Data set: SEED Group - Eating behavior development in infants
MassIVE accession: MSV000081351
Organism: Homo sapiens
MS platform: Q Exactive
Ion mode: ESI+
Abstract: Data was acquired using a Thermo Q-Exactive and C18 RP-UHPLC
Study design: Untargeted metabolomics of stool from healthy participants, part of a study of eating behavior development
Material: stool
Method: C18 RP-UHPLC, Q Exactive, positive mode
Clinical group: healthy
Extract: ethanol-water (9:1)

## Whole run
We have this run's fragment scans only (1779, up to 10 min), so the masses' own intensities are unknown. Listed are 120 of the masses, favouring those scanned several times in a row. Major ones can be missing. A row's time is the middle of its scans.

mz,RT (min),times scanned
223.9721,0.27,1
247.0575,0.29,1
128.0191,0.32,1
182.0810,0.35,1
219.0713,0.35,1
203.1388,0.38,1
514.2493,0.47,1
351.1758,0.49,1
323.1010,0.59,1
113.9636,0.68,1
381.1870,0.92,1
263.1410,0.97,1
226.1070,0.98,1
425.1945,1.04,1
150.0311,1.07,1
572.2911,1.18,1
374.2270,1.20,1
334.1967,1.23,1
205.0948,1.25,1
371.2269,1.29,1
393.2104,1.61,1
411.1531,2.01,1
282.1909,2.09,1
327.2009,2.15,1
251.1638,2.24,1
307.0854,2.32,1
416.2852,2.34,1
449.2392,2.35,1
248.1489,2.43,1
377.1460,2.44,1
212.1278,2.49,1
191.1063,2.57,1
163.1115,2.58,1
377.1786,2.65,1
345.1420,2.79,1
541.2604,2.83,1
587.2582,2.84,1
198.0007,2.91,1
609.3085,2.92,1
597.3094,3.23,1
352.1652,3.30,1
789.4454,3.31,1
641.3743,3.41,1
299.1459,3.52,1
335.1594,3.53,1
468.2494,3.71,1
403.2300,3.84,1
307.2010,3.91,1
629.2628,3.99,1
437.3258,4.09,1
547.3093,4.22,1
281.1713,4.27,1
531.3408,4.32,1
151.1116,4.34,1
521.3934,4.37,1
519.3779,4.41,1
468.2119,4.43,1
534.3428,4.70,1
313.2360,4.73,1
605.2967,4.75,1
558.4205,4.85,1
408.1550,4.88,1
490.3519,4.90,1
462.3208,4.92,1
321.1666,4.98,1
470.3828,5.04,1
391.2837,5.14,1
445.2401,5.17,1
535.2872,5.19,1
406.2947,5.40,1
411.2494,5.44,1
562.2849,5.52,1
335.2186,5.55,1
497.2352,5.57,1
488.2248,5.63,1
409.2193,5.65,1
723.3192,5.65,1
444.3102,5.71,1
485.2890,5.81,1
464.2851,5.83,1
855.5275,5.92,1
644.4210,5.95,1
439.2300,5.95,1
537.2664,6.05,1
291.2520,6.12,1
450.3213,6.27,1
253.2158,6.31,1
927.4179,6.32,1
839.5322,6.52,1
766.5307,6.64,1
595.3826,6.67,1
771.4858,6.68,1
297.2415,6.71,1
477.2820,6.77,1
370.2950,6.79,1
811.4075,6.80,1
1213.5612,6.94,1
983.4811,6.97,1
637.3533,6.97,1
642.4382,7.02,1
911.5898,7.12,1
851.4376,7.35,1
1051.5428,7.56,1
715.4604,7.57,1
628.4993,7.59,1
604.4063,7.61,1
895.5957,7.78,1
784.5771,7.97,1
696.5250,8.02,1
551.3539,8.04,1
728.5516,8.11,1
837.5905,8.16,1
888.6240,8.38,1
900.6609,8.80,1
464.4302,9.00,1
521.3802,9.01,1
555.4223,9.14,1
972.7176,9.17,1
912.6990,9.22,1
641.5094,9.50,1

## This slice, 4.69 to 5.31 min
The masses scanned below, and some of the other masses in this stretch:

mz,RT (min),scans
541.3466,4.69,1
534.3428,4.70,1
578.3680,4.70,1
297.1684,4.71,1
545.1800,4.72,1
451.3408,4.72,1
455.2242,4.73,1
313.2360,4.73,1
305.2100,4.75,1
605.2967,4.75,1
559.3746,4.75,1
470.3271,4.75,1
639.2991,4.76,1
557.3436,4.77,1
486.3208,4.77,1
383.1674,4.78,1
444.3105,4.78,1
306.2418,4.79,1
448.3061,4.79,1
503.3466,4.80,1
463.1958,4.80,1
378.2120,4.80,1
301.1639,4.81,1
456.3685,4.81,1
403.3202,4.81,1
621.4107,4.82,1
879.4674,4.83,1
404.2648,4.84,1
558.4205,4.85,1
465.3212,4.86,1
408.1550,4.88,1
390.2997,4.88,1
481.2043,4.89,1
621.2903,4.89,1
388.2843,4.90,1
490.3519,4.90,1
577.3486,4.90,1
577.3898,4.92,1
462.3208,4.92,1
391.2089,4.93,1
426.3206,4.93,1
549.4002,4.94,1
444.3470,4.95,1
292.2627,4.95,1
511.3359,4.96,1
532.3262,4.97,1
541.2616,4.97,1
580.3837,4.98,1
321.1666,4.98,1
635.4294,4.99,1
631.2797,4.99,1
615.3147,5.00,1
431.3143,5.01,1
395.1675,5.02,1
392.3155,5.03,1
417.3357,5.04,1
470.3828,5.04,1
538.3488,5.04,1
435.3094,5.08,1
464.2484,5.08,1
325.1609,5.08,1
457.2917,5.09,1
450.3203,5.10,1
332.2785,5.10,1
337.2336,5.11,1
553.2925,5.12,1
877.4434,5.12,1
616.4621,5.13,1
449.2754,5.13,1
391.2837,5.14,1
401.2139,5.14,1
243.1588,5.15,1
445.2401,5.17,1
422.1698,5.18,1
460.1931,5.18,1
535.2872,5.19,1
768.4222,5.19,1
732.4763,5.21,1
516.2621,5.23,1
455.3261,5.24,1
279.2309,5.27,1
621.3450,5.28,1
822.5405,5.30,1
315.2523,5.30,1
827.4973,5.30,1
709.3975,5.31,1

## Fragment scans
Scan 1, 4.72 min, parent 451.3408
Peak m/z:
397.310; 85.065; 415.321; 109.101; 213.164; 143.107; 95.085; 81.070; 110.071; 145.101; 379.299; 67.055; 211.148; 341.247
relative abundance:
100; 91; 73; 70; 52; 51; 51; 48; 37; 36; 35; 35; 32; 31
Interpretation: The ion is C27H47O5+. Likely class: Steroids and steroid derivatives.
Annotated peaks: 67.055 C5H7+; 81.070 C6H9+; 85.065 C5H9O+; 95.085 C7H11+; 109.101 C8H13+; 143.107 C8H15O2+; 145.101 C11H13+; 211.148 C16H19+; 213.164 C16H21+; 379.299 C27H39O+; 397.310 C27H41O2+ (3 H2O lost); 415.321 C27H43O3+ (2 H2O lost)

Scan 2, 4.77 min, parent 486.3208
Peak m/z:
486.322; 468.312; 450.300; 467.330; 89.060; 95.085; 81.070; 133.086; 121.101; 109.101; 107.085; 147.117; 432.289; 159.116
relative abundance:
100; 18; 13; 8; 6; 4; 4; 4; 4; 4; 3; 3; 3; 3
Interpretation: The ion is C29H44NO5+.
Annotated peaks: 81.070 C6H9+; 95.085 C7H11+; 107.085 C8H11+; 109.101 C8H13+; 121.101 C9H13+; 147.117 C11H15+; 159.116 C12H15+; 432.289 C29H38NO2+ (3 H2O lost); 450.300 C29H40NO3+ (2 H2O lost); 468.312 C29H42NO4+ (H2O lost); 486.322 C29H44NO5+ (precursor)
Structure candidates for C29H43NO5 [M+H]+, most likely first: CC12CCC3C(CCC4(O)CC(O)CCC34C=NC3CCCCC3)C1(O)CCC2C1=CC(=O)OC1, p=0.13; Delaminomycin C, CCC(O)C(C)C=CC=CC(O)CC1C=CC2CC(C)CC(C)C2C1(C)C(O)=C1C(=O)CNC1=O, p=0.07; other, p=0.80

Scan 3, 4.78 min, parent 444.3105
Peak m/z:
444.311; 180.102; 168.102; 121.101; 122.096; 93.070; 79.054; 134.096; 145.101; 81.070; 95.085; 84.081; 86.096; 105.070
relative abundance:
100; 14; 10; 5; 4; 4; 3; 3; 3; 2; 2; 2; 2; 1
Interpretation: Best ion formula, uncertain: C27H42NO4+.
Annotated peaks: 79.054 C6H7+; 81.070 C6H9+; 84.081 C5H10N+; 86.096 C5H12N+; 93.070 C7H9+; 95.085 C7H11+; 105.070 C8H9+; 121.101 C9H13+; 122.096 C8H12N+; 134.096 C9H12N+; 145.101 C11H13+; 168.102 C9H14NO2+; 180.102 C10H14NO2+; 444.311 C27H42NO4+ (precursor)

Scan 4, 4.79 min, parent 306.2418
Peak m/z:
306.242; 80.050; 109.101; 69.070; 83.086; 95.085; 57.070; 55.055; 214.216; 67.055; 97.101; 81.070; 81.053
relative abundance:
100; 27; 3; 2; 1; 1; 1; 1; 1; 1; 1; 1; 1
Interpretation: The ion is C19H32NO2+.
Annotated peaks: 57.070 C4H9+; 69.070 C5H9+; 80.050 C5H6N+; 83.086 C6H11+; 95.085 C7H11+; 109.101 C8H13+; 306.242 C19H32NO2+ (precursor)

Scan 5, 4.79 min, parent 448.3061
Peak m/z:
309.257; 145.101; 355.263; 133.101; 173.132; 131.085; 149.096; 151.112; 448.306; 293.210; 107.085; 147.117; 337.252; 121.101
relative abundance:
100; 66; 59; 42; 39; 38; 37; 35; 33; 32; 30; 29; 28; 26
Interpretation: Best ion formula, uncertain: C26H42NO5+. This scan alone may not settle the call.
Annotated peaks: 107.085 C8H11+; 121.101 C9H13+; 131.085 C10H11+; 145.101 C11H13+; 147.117 C11H15+; 149.096 C10H13O+; 151.112 C10H15O+; 173.132 C13H17+; 293.210 C18H29O3+; 309.257 C23H33+; 337.252 C24H33O+; 355.263 C24H35O2+ (C2H7NO3 lost); 448.306 C26H42NO5+ (precursor)

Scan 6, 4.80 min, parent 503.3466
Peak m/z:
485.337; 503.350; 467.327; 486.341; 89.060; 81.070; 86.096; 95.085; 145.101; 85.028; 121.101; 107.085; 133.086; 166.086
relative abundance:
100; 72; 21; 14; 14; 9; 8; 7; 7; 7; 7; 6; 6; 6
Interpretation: Best ion formula, uncertain: C29H47N2O5+. This scan alone may not settle the call.
Annotated peaks: 81.070 C6H9+; 85.028 C4H5O2+; 86.096 C5H12N+; 95.085 C7H11+; 107.085 C8H11+; 121.101 C9H13+; 145.101 C11H13+; 166.086 C9H12NO2+; 467.327 C29H43N2O3+ (2 H2O lost); 485.337 C29H45N2O4+ (H2O lost); 503.350 C29H47N2O5+ (precursor)

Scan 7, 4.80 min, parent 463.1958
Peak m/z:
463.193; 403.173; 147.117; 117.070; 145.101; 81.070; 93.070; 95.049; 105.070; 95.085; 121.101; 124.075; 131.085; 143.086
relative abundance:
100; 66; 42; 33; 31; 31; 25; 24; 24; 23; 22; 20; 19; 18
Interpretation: By mass alone: 147.117 C11H15+, 145.101 C11H13+, 143.086 C11H11+, 131.085 C10H11+, 121.101 C9H13+, 117.070 C9H9+, 105.070 C8H9+, 95.085 C7H11+, 93.070 C7H9+, 81.070 C6H9+.

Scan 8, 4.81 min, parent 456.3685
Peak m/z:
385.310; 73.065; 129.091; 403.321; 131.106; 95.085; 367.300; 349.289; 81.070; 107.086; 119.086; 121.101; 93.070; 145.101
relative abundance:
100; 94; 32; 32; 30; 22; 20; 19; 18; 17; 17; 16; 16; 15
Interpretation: Ion C26H50NO5+, likely [M+NH4]+ of C26H46O5; structure open. Likely class: Steroids and steroid derivatives.
Annotated peaks: 73.065 C4H9O+; 81.070 C6H9+; 93.070 C7H9+; 95.085 C7H11+; 107.086 C8H11+; 119.086 C9H11+; 121.101 C9H13+; 129.091 C7H13O2+; 131.106 C7H15O2+; 145.101 C11H13+; 367.300 C26H39O+; 385.310 C26H41O2+; 403.321 C26H43O3+ (2 H2O + NH3 lost)
Structure candidates for C26H46O5 [M+NH4]+, most likely first: CC(O)C(O)CCC(C)C1CCC2C3C(O)CC4CC(O)CCC4(C)C3CC(O)C12C, p=0.12; CC(CCC(O)C(O)CO)C1CCC2C3C(O)CC4CC(O)CCC4(C)C3CCC12C (in silico), p=0.05; CC(CCC(O)CCO)C1CCC2C3C(O)CC4CC(O)CCC4(C)C3CC(O)C12C, p=0.04; other, p=0.79

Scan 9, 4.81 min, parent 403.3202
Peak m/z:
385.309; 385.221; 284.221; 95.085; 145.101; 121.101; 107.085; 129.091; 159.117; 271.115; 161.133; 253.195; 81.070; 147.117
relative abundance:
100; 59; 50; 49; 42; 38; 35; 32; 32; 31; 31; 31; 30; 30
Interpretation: Elutes with scan 8, and the two masses fit one molecule, C26H46O5, as [M+NH4]+ there and [M+H-2H2O]+ here. So this ion is probably C26H43O3+.
Annotated peaks: 81.070 C6H9+; 95.085 C7H11+; 107.085 C8H11+; 121.101 C9H13+; 129.091 C7H13O2+; 145.101 C11H13+; 147.117 C11H15+; 159.117 C12H15+; 161.133 C12H17+; 385.309 C26H41O2+ (H2O lost)
Structure candidates for C26H46O5 [M+H-2H2O]+, most likely first: CC(O)C(O)CCC(C)C1CCC2C3C(O)CC4CC(O)CCC4(C)C3CC(O)C12C, p=0.19; CC(CCC(O)CCO)C1CCC2C3C(O)CC4CC(O)CCC4(C)C3CC(O)C12C, p=0.13; other, p=0.68

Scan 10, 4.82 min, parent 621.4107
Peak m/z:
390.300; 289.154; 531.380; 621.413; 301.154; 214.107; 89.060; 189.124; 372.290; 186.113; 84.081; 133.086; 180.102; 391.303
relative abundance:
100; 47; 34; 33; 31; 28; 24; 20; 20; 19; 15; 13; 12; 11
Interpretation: Formula candidates: C34H57N2O8+, score 0.12. By mass alone: 89.060 C4H9O2+, 84.081 C5H10N+. Commonly read as 89.060 (polyethylene glycol unit), though other structures fit.

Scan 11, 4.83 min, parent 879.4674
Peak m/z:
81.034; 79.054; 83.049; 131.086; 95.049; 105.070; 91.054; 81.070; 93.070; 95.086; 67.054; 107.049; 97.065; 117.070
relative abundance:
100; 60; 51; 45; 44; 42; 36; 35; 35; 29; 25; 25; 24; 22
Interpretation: By mass alone: 131.086 C10H11+, 117.070 C9H9+, 105.070 C8H9+, 95.086 C7H11+, 93.070 C7H9+, 91.054 C7H7+, 83.049 C5H7O+, 81.070 C6H9+, 81.034 C5H5O+, 79.054 C6H7+, 67.054 C5H7+. Commonly read as 91.054 (benzyl or tropylium), though other structures fit.

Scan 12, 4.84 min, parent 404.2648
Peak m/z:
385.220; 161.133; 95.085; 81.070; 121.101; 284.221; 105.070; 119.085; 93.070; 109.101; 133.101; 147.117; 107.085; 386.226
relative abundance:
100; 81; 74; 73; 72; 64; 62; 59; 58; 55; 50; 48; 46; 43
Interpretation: Best ion formula, uncertain: C20H38NO7+.
Annotated peaks: 81.070 C6H9+; 93.070 C7H9+; 95.085 C7H11+; 105.070 C8H9+; 107.085 C8H11+; 109.101 C8H13+; 119.085 C9H11+; 121.101 C9H13+; 147.117 C11H15+; 161.133 C12H17+; 284.221 C16H30NO3+

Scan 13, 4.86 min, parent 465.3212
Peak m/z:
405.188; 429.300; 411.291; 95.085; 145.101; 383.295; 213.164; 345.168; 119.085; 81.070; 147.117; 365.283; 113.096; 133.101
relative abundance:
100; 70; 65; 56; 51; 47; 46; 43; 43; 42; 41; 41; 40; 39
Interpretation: Mass differences fit 2 H2O to 429.300, 3 H2O to 411.291. By mass alone: 147.117 C11H15+, 145.101 C11H13+, 119.085 C9H11+, 95.085 C7H11+, 81.070 C6H9+.

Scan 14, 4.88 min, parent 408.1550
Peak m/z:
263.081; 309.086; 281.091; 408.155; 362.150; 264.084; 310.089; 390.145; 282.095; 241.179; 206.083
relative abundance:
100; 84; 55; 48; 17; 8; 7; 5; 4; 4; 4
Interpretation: Ion C22H22N3O5+, likely [M+H]+ of C22H21N3O5; structure open.
Annotated peaks: 263.081 C16H11N2O2+; 281.091 C16H13N2O3+; 309.086 C17H13N2O4+ (C5H9NO lost); 362.150 C21H20N3O3+ (CH2O2 lost); 390.145 C22H20N3O4+ (H2O lost); 408.155 C22H22N3O5+ (precursor)
Structure candidates for C22H21N3O5 [M+H]+, most likely first: CC(C)C(NC(=O)c1cc2c([nH]c3ccccc32)c(-c2ccc(CO)o2)n1)C(=O)O (in silico), p=0.23; other, p=0.77

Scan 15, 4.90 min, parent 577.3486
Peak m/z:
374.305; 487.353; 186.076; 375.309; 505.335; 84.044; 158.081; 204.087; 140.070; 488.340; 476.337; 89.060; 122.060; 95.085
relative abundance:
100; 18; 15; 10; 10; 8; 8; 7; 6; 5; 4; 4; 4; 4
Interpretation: Formula candidates: C31H49N2O8+, score 0.11. By mass alone: 158.081 C7H12NO3+, 84.044 C4H6NO+.

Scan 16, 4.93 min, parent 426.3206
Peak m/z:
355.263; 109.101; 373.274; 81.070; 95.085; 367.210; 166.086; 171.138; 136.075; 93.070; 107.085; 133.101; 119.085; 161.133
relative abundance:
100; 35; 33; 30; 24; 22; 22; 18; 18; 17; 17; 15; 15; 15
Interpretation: The ion is C24H44NO5+. Likely class: Steroids and steroid derivatives.
Annotated peaks: 81.070 C6H9+; 93.070 C7H9+; 95.085 C7H11+; 107.085 C8H11+; 109.101 C8H13+; 119.085 C9H11+; 161.133 C12H17+; 166.086 C9H12NO2+; 171.138 C10H19O2+; 355.263 C24H35O2+; 373.274 C24H37O3+ (2 H2O + NH3 lost)

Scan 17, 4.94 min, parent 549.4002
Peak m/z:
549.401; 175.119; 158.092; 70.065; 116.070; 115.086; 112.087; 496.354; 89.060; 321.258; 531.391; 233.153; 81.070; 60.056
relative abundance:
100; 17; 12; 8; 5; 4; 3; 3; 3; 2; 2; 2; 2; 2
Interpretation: [M+H]+, C30H52N4O5, CC(CCC(=O)NC(CCCN=C(N)N)C(=O)O)C1CCC2C3CCC4CC(O)CCC4(C)C3CC(O)C12C, Arg-DCA [level 2].
Annotated peaks: 70.065 C4H8N+; 81.070 C6H9+; 112.087 C5H10N3+; 115.086 C5H11N2O+; 116.070 C5H10NO2+; 158.092 C6H12N3O2+ (*C(CCCN=C(N)N)C(=O)O); 175.119 C6H15N4O2+ (*NC(CCCN=C(N)N)C(=O)O); 496.354 C30H46N3O3+ (2 H2O + NH3 lost); 531.391 C30H51N4O4+ (H2O lost); 549.401 C30H53N4O5+ (precursor)

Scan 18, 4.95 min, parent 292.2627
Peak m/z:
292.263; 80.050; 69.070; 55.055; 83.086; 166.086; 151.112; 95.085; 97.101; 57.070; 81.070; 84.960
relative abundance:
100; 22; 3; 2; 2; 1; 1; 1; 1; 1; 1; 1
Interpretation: Ion C19H34NO+, likely [M]+ of C19H34NO; structure open. Likely class: Pyridines and derivatives.
Annotated peaks: 55.055 C4H7+; 69.070 C5H9+; 80.050 C5H6N+; 83.086 C6H11+; 151.112 C10H15O+; 292.263 C19H34NO+ (precursor)
Structure candidates for C19H34NO [M]+, most likely first: 1-pyridin-1-ium-1-yltetradecan-2-ol, CCCCCCCCCCCCC(O)C[n+]1ccccc1, p=0.14; OCCCCCCCCCCCCCC[n+]1ccccc1 (in silico), p=0.03; CCCCCCCCCCCC(O)CC[n+]1ccccc1 (in silico), p=0.03; other, p=0.80

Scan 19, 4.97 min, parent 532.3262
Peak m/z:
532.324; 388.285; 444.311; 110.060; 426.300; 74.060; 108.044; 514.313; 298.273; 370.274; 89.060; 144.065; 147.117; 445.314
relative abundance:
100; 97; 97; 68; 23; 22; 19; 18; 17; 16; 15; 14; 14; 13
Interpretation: Best ion formula, uncertain: C30H46NO7+.
Annotated peaks: 74.060 C3H8NO+; 108.044 C6H6NO+; 110.060 C6H8NO+; 144.065 C6H10NO3+; 147.117 C11H15+; 298.273 C18H36NO2+; 370.274 C24H36NO2+; 388.285 C24H38NO3+; 426.300 C27H40NO3+; 444.311 C27H42NO4+ (C3H4O3 lost); 514.313 C30H44NO6+ (H2O lost); 532.324 C30H46NO7+ (precursor)

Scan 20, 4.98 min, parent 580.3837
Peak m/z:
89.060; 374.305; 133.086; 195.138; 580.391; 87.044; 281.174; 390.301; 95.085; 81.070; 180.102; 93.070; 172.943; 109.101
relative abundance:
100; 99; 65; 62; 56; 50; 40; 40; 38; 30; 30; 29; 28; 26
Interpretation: Formula candidates: C32H54NO8+, score 0.87. If C32H54NO8+: fragments: 390.301 C24H40NO3+, 374.305 C24H40NO2+, 281.174 C16H25O4+, 195.138 C12H19O2+, 180.102 C10H14NO2+, 109.101 C8H13+, 95.085 C7H11+, 93.070 C7H9+, 87.044 C4H7O2+, 81.070 C6H9+.

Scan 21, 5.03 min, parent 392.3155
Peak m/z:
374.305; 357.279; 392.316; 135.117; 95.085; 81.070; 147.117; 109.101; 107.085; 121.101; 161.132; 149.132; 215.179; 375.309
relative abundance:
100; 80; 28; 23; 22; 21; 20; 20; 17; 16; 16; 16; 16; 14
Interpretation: The ion is C24H42NO3+. Likely class: Steroids and steroid derivatives.
Annotated peaks: 81.070 C6H9+; 95.085 C7H11+; 107.085 C8H11+; 109.101 C8H13+; 121.101 C9H13+; 135.117 C10H15+; 147.117 C11H15+; 149.132 C11H17+; 161.132 C12H17+; 215.179 C16H23+; 357.279 C24H37O2+ (H2O + NH3 lost); 374.305 C24H40NO2+ (H2O lost); 392.316 C24H42NO3+ (precursor)

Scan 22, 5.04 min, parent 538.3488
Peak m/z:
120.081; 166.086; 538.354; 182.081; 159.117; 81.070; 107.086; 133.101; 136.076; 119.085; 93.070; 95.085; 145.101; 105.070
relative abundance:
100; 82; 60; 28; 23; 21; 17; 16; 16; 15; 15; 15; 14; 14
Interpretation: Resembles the [M+H-2H2O]+ spectrum of Phe-HDCA (CC(CCC(=O)NC(Cc1ccccc1)C(=O)O)C1CCC2C3CC(O)C4CC(O)CCC4(C)C3CCC12C, m/z 504.3472); the precursor differs by +H2O2. Ion formula C33H48NO5+. The scaffold is a hypothesis.
Annotated peaks: 81.070 C6H9+; 93.070 C7H9+; 95.085 C7H11+; 105.070 C8H9+; 107.086 C8H11+; 119.085 C9H11+; 120.081 C8H10N+; 145.101 C11H13+; 159.117 C12H15+; 166.086 C9H12NO2+; 538.354 C33H48NO5+ (precursor)

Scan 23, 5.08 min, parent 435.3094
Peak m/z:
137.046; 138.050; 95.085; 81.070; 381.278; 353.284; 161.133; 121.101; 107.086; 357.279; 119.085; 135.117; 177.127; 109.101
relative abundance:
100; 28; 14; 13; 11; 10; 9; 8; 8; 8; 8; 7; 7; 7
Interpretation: The ion is C26H43O5+. This scan alone may not settle the call.

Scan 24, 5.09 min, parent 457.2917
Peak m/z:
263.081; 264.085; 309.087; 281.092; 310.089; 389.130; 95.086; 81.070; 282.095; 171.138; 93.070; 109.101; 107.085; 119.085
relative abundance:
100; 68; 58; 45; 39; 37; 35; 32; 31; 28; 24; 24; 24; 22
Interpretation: The ion is C26H42NaO5+. Another ion of the same compound would help confirm this.
Annotated peaks: 81.070 C6H9+; 93.070 C7H9+; 95.086 C7H11+; 107.085 C8H11+; 109.101 C8H13+; 119.085 C9H11+; 171.138 C10H19O2+

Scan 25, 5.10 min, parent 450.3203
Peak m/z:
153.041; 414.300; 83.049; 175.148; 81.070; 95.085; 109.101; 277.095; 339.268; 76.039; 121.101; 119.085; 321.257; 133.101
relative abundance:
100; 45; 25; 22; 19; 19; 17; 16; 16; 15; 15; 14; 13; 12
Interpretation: The ion is C26H44NO5+. Likely class: Steroids and steroid derivatives. This scan alone may not settle the call.
Annotated peaks: 76.039 C2H6NO2+; 81.070 C6H9+; 83.049 C5H7O+; 95.085 C7H11+; 109.101 C8H13+; 119.085 C9H11+; 121.101 C9H13+; 175.148 C13H19+; 321.257 C24H33+; 339.268 C24H35O+; 414.300 C26H40NO3+ (2 H2O lost)

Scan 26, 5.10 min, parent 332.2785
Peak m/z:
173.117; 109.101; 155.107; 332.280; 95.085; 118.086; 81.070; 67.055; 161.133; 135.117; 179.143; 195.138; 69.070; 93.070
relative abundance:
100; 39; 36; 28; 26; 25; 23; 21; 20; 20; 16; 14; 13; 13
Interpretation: The ion is C18H38NO4+. Likely class: Fatty Acyls.
Annotated peaks: 67.055 C5H7+; 69.070 C5H9+; 81.070 C6H9+; 93.070 C7H9+; 95.085 C7H11+; 109.101 C8H13+; 135.117 C10H15+; 155.107 C9H15O2+; 161.133 C12H17+; 173.117 C9H17O3+; 179.143 C12H19O+; 332.280 C18H38NO4+ (precursor)

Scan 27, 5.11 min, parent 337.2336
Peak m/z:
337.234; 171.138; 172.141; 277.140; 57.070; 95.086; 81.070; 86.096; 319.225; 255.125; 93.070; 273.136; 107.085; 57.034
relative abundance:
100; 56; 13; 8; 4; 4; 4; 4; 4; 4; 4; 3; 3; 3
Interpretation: Best ion formula, uncertain: C18H34NaO4+. Likely class: Fatty Acyls.
Annotated peaks: 57.034 C3H5O+; 57.070 C4H9+; 81.070 C6H9+; 93.070 C7H9+; 95.086 C7H11+; 107.085 C8H11+; 171.138 C10H19O2+; 319.225 C18H32NaO3+ (H2O lost); 337.234 C18H34NaO4+ (precursor)
Structure candidates for C18H34O4 [M+Na]+, most likely first: 2-(2-ethylhexanoyloxy)ethyl 2-ethylhexanoate, CCCCC(CC)C(=O)OCCOC(=O)C(CC)CCCC, p=0.31; 2-(2-ethylhexanoyloxy)ethyl octanoate, CCCCCCCC(=O)OCCOC(=O)C(CC)CCCC, p=0.04; other, p=0.65

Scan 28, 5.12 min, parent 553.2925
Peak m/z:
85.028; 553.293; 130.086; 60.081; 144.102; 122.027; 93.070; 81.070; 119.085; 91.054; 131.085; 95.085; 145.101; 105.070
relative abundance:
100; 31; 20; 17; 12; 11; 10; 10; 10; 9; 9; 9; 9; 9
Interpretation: Formula candidates: C28H45N2O7S+, score 0.09. By mass alone: 145.101 C11H13+, 131.085 C10H11+, 119.085 C9H11+, 105.070 C8H9+, 95.085 C7H11+, 93.070 C7H9+, 91.054 C7H7+, 85.028 C4H5O2+, 81.070 C6H9+, 60.081 C3H10N+. Commonly read as 85.028 (the acylcarnitine marker), though other structures fit.

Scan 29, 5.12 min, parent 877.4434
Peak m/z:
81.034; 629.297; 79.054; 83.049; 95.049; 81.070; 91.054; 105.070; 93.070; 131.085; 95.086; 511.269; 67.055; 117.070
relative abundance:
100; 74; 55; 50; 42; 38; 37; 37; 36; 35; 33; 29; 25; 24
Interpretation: By mass alone: 131.085 C10H11+, 117.070 C9H9+, 105.070 C8H9+, 95.086 C7H11+, 93.070 C7H9+, 91.054 C7H7+, 83.049 C5H7O+, 81.070 C6H9+, 81.034 C5H5O+, 79.054 C6H7+, 67.055 C5H7+. Commonly read as 91.054 (benzyl or tropylium), though other structures fit.

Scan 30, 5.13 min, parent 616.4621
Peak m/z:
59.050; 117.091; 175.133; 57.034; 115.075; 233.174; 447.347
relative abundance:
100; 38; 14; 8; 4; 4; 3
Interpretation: Likely PPG (10), CC(O)COC(C)COC(C)COC(C)COC(C)COC(C)COC(C)COC(C)COC(C)COC(C)CO (C30H62O11, [M+NH4]+). Likely class: Organooxygen compounds.
Annotated peaks: 57.034 C3H5O+; 59.050 C3H7O+; 115.075 C6H11O2+; 117.091 C6H13O2+; 175.133 C9H19O3+
Structure candidates for C30H62O11 [M+NH4]+, most likely first: PPG (10), CC(O)COC(C)COC(C)COC(C)COC(C)COC(C)COC(C)COC(C)COC(C)COC(C)CO, p=0.81; CC(O)COC(C)COC(C)COC(C)COC(C)COCC(C)OCC(C)OCC(C)OCC(C)OCC(C)O, p=0.06; other, p=0.13

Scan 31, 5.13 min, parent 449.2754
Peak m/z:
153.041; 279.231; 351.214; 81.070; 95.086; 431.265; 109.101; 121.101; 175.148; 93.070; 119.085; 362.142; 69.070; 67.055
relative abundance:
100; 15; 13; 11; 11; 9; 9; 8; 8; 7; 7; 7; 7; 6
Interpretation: Formula candidates: C23H37N4O5+, score 0.40. By mass alone: 121.101 C9H13+, 119.085 C9H11+, 109.101 C8H13+, 95.086 C7H11+, 93.070 C7H9+, 81.070 C6H9+, 69.070 C5H9+, 67.055 C5H7+.

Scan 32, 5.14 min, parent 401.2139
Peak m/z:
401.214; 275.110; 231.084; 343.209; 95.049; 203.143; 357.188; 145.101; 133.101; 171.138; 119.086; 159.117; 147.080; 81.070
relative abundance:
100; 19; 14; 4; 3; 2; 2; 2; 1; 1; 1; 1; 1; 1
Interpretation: Ion C18H34NaO8+, likely [M+Na]+ of C18H34O8; structure open.
Annotated peaks: 81.070 C6H9+; 95.049 C6H7O+; 119.086 C9H11+; 145.101 C11H13+; 147.080 C10H11O+; 159.117 C12H15+; 171.138 C10H19O2+; 203.143 C14H19O+; 231.084 C8H16NaO6+; 275.110 C10H20NaO7+; 357.188 C16H30NaO7+ (C2H4O lost); 401.214 C18H34NaO8+ (precursor)
Structure candidates for C18H34O8 [M+Na]+, most likely first: CCCCCCCC(=O)OCCOCCOCCOCCOCC(=O)O, p=0.35; CCCCC(CC)C(=O)OCCOCCOCCOCCOCC(=O)O, p=0.05; other, p=0.60

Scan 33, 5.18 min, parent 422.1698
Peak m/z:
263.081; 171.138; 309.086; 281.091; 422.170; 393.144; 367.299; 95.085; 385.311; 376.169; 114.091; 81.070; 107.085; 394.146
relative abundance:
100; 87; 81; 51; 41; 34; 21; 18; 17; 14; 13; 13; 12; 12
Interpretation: Ion C23H24N3O5+, likely [M+H]+ of C23H23N3O5; structure open.
Annotated peaks: 81.070 C6H9+; 95.085 C7H11+; 107.085 C8H11+; 114.091 C6H12NO+; 263.081 C16H11N2O2+; 281.091 C16H13N2O3+; 309.086 C17H13N2O4+; 393.144 C22H21N2O5+ (CH3N lost); 422.170 C23H24N3O5+ (precursor)

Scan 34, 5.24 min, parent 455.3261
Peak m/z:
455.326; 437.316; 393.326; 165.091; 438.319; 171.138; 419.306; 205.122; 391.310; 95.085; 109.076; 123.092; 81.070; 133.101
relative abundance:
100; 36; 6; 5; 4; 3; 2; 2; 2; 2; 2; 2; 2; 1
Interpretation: The ion is C28H43N2O3+.
Annotated peaks: 81.070 C6H9+; 95.085 C7H11+; 109.076 C6H9N2+; 123.092 C7H11N2+; 165.091 C10H13O2+; 171.138 C10H19O2+; 205.122 C13H17O2+; 391.310 C27H39N2+ (CH2O2 + H2O lost); 393.326 C27H41N2+ (CH2O3 lost); 419.306 C28H39N2O+ (2 H2O lost); 437.316 C28H41N2O2+ (H2O lost); 455.326 C28H43N2O3+ (precursor)

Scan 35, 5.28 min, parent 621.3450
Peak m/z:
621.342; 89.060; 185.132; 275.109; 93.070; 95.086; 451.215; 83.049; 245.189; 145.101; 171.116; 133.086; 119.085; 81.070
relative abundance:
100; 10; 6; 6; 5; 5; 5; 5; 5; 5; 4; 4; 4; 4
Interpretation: Ion C28H54NaO13+, likely [M+Na]+ of C28H54O13; structure open.
Annotated peaks: 81.070 C6H9+; 83.049 C5H7O+; 89.060 C4H9O2+; 93.070 C7H9+; 95.086 C7H11+; 119.085 C9H11+; 145.101 C11H13+; 171.116 C13H15+; 185.132 C14H17+; 245.189 C17H25O+; 275.109 C10H20NaO7+; 621.342 C28H54NaO13+ (precursor)
Structure candidates for C28H54O13 [M+Na]+, most likely first: CCCCCCCC(=O)OCCOCCOCCOCCOCCOCCOCCOCCOCCOCC(=O)O, p=0.49; CCCCC(CC)C(=O)OCCOCCOCCOCCOCCOCCOCCOCCOCCOCC(=O)O, p=0.07; other, p=0.44

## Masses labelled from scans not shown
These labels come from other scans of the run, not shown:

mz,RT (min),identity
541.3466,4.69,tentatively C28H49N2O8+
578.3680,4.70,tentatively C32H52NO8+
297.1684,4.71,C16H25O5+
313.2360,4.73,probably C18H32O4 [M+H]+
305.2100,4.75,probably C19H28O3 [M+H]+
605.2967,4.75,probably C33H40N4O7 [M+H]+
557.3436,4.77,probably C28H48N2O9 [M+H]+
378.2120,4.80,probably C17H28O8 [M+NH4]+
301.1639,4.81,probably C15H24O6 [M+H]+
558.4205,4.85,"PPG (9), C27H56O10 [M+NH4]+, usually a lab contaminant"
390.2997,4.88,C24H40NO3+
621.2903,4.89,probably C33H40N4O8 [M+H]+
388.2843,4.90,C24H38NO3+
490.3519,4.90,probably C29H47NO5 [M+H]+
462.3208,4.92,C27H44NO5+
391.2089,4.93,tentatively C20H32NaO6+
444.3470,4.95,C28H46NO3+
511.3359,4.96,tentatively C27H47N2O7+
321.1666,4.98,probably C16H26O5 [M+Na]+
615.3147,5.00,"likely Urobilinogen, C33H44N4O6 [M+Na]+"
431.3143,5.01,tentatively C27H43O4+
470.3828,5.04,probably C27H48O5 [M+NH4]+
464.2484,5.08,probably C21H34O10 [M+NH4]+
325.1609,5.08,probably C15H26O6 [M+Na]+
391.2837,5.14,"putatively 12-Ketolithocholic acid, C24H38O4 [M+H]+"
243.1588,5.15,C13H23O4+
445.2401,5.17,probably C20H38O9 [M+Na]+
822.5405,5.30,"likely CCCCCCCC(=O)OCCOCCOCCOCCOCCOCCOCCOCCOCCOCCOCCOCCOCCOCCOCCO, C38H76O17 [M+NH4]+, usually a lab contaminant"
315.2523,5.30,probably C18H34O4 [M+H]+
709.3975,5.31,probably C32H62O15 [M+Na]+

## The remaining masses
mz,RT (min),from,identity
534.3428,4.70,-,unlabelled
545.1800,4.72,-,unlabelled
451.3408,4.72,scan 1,C27H47O5+
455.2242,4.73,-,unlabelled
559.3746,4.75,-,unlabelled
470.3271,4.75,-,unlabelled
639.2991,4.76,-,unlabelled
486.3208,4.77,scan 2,C29H44NO5+
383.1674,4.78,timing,probably [M+Na]+ of the molecule that gives 378.2120 (C17H28O8)
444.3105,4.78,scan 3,tentatively C27H42NO4+
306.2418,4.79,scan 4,C19H32NO2+
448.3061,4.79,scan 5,tentatively C26H42NO5+
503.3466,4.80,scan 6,tentatively C29H47N2O5+
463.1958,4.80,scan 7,unlabelled
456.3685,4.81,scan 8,probably C26H46O5 [M+NH4]+
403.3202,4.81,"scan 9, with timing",probably [M+H-2H2O]+ of the molecule that gives 456.3685 (C26H46O5)
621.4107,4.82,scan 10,unlabelled
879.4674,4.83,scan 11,unlabelled
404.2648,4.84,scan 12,tentatively C20H38NO7+
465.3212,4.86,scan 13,unlabelled
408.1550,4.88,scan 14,probably C22H21N3O5 [M+H]+
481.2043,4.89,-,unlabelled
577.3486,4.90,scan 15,unlabelled
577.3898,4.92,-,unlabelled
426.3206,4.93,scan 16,C24H44NO5+
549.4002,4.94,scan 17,"putatively Arg-DCA, C30H52N4O5 [M+H]+"
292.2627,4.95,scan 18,probably C19H34NO [M]+
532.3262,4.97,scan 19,tentatively C30H46NO7+
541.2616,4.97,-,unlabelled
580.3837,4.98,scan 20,unlabelled
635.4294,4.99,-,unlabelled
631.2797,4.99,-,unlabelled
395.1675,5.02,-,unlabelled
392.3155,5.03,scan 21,C24H42NO3+
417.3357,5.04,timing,probably [M+H-2H2O]+ of the molecule that gives 470.3828 (C27H48O5)
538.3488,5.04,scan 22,C33H48NO5+
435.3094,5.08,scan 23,probably C26H43O5+
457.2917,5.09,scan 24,probably C26H42NaO5+
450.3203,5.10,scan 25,probably C26H44NO5+
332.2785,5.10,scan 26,C18H38NO4+
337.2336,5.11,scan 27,tentatively C18H34NaO4+
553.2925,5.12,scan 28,unlabelled
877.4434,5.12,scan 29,unlabelled
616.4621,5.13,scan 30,"likely PPG (10), C30H62O11 [M+NH4]+, usually a lab contaminant"
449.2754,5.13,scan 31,unlabelled
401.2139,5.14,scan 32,probably C18H34O8 [M+Na]+
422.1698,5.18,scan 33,probably C23H23N3O5 [M+H]+
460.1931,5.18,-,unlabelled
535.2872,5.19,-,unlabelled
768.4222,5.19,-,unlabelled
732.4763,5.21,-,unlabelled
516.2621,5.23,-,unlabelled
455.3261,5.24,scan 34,C28H43N2O3+
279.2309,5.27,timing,probably [M+H-2H2O]+ of the molecule that gives 315.2523 (C18H34O4)
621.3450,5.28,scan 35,probably C28H54O13 [M+Na]+
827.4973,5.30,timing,"probably [M+Na]+ of the molecule that gives 822.5405 (C38H76O17), usually a lab contaminant"

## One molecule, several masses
- At 4.80 min, 2 masses probably come from one molecule, C17H28O8: 378.2120 [M+NH4]+ and 383.1674 [M+Na]+.
- At 4.81 min, 2 masses probably come from one molecule, C26H46O5: 456.3685 [M+NH4]+ and 403.3202 [M+H-2H2O]+.
- At 5.04 min, 2 masses probably come from one molecule, C27H48O5: 470.3828 [M+NH4]+ and 417.3357 [M+H-2H2O]+.
- At 5.30 min, 2 masses probably come from one molecule, likely CCCCCCCC(=O)OCCOCCOCCOCCOCCOCCOCCOCCOCCOCCOCCOCCOCCOCCOCCO (C38H76O17), usually a lab contaminant: 822.5405 [M+NH4]+ and 827.4973 [M+Na]+.
- At 5.30 min, 2 masses probably come from one molecule, C18H34O4: 315.2523 [M+H]+ and 279.2309 [M+H-2H2O]+.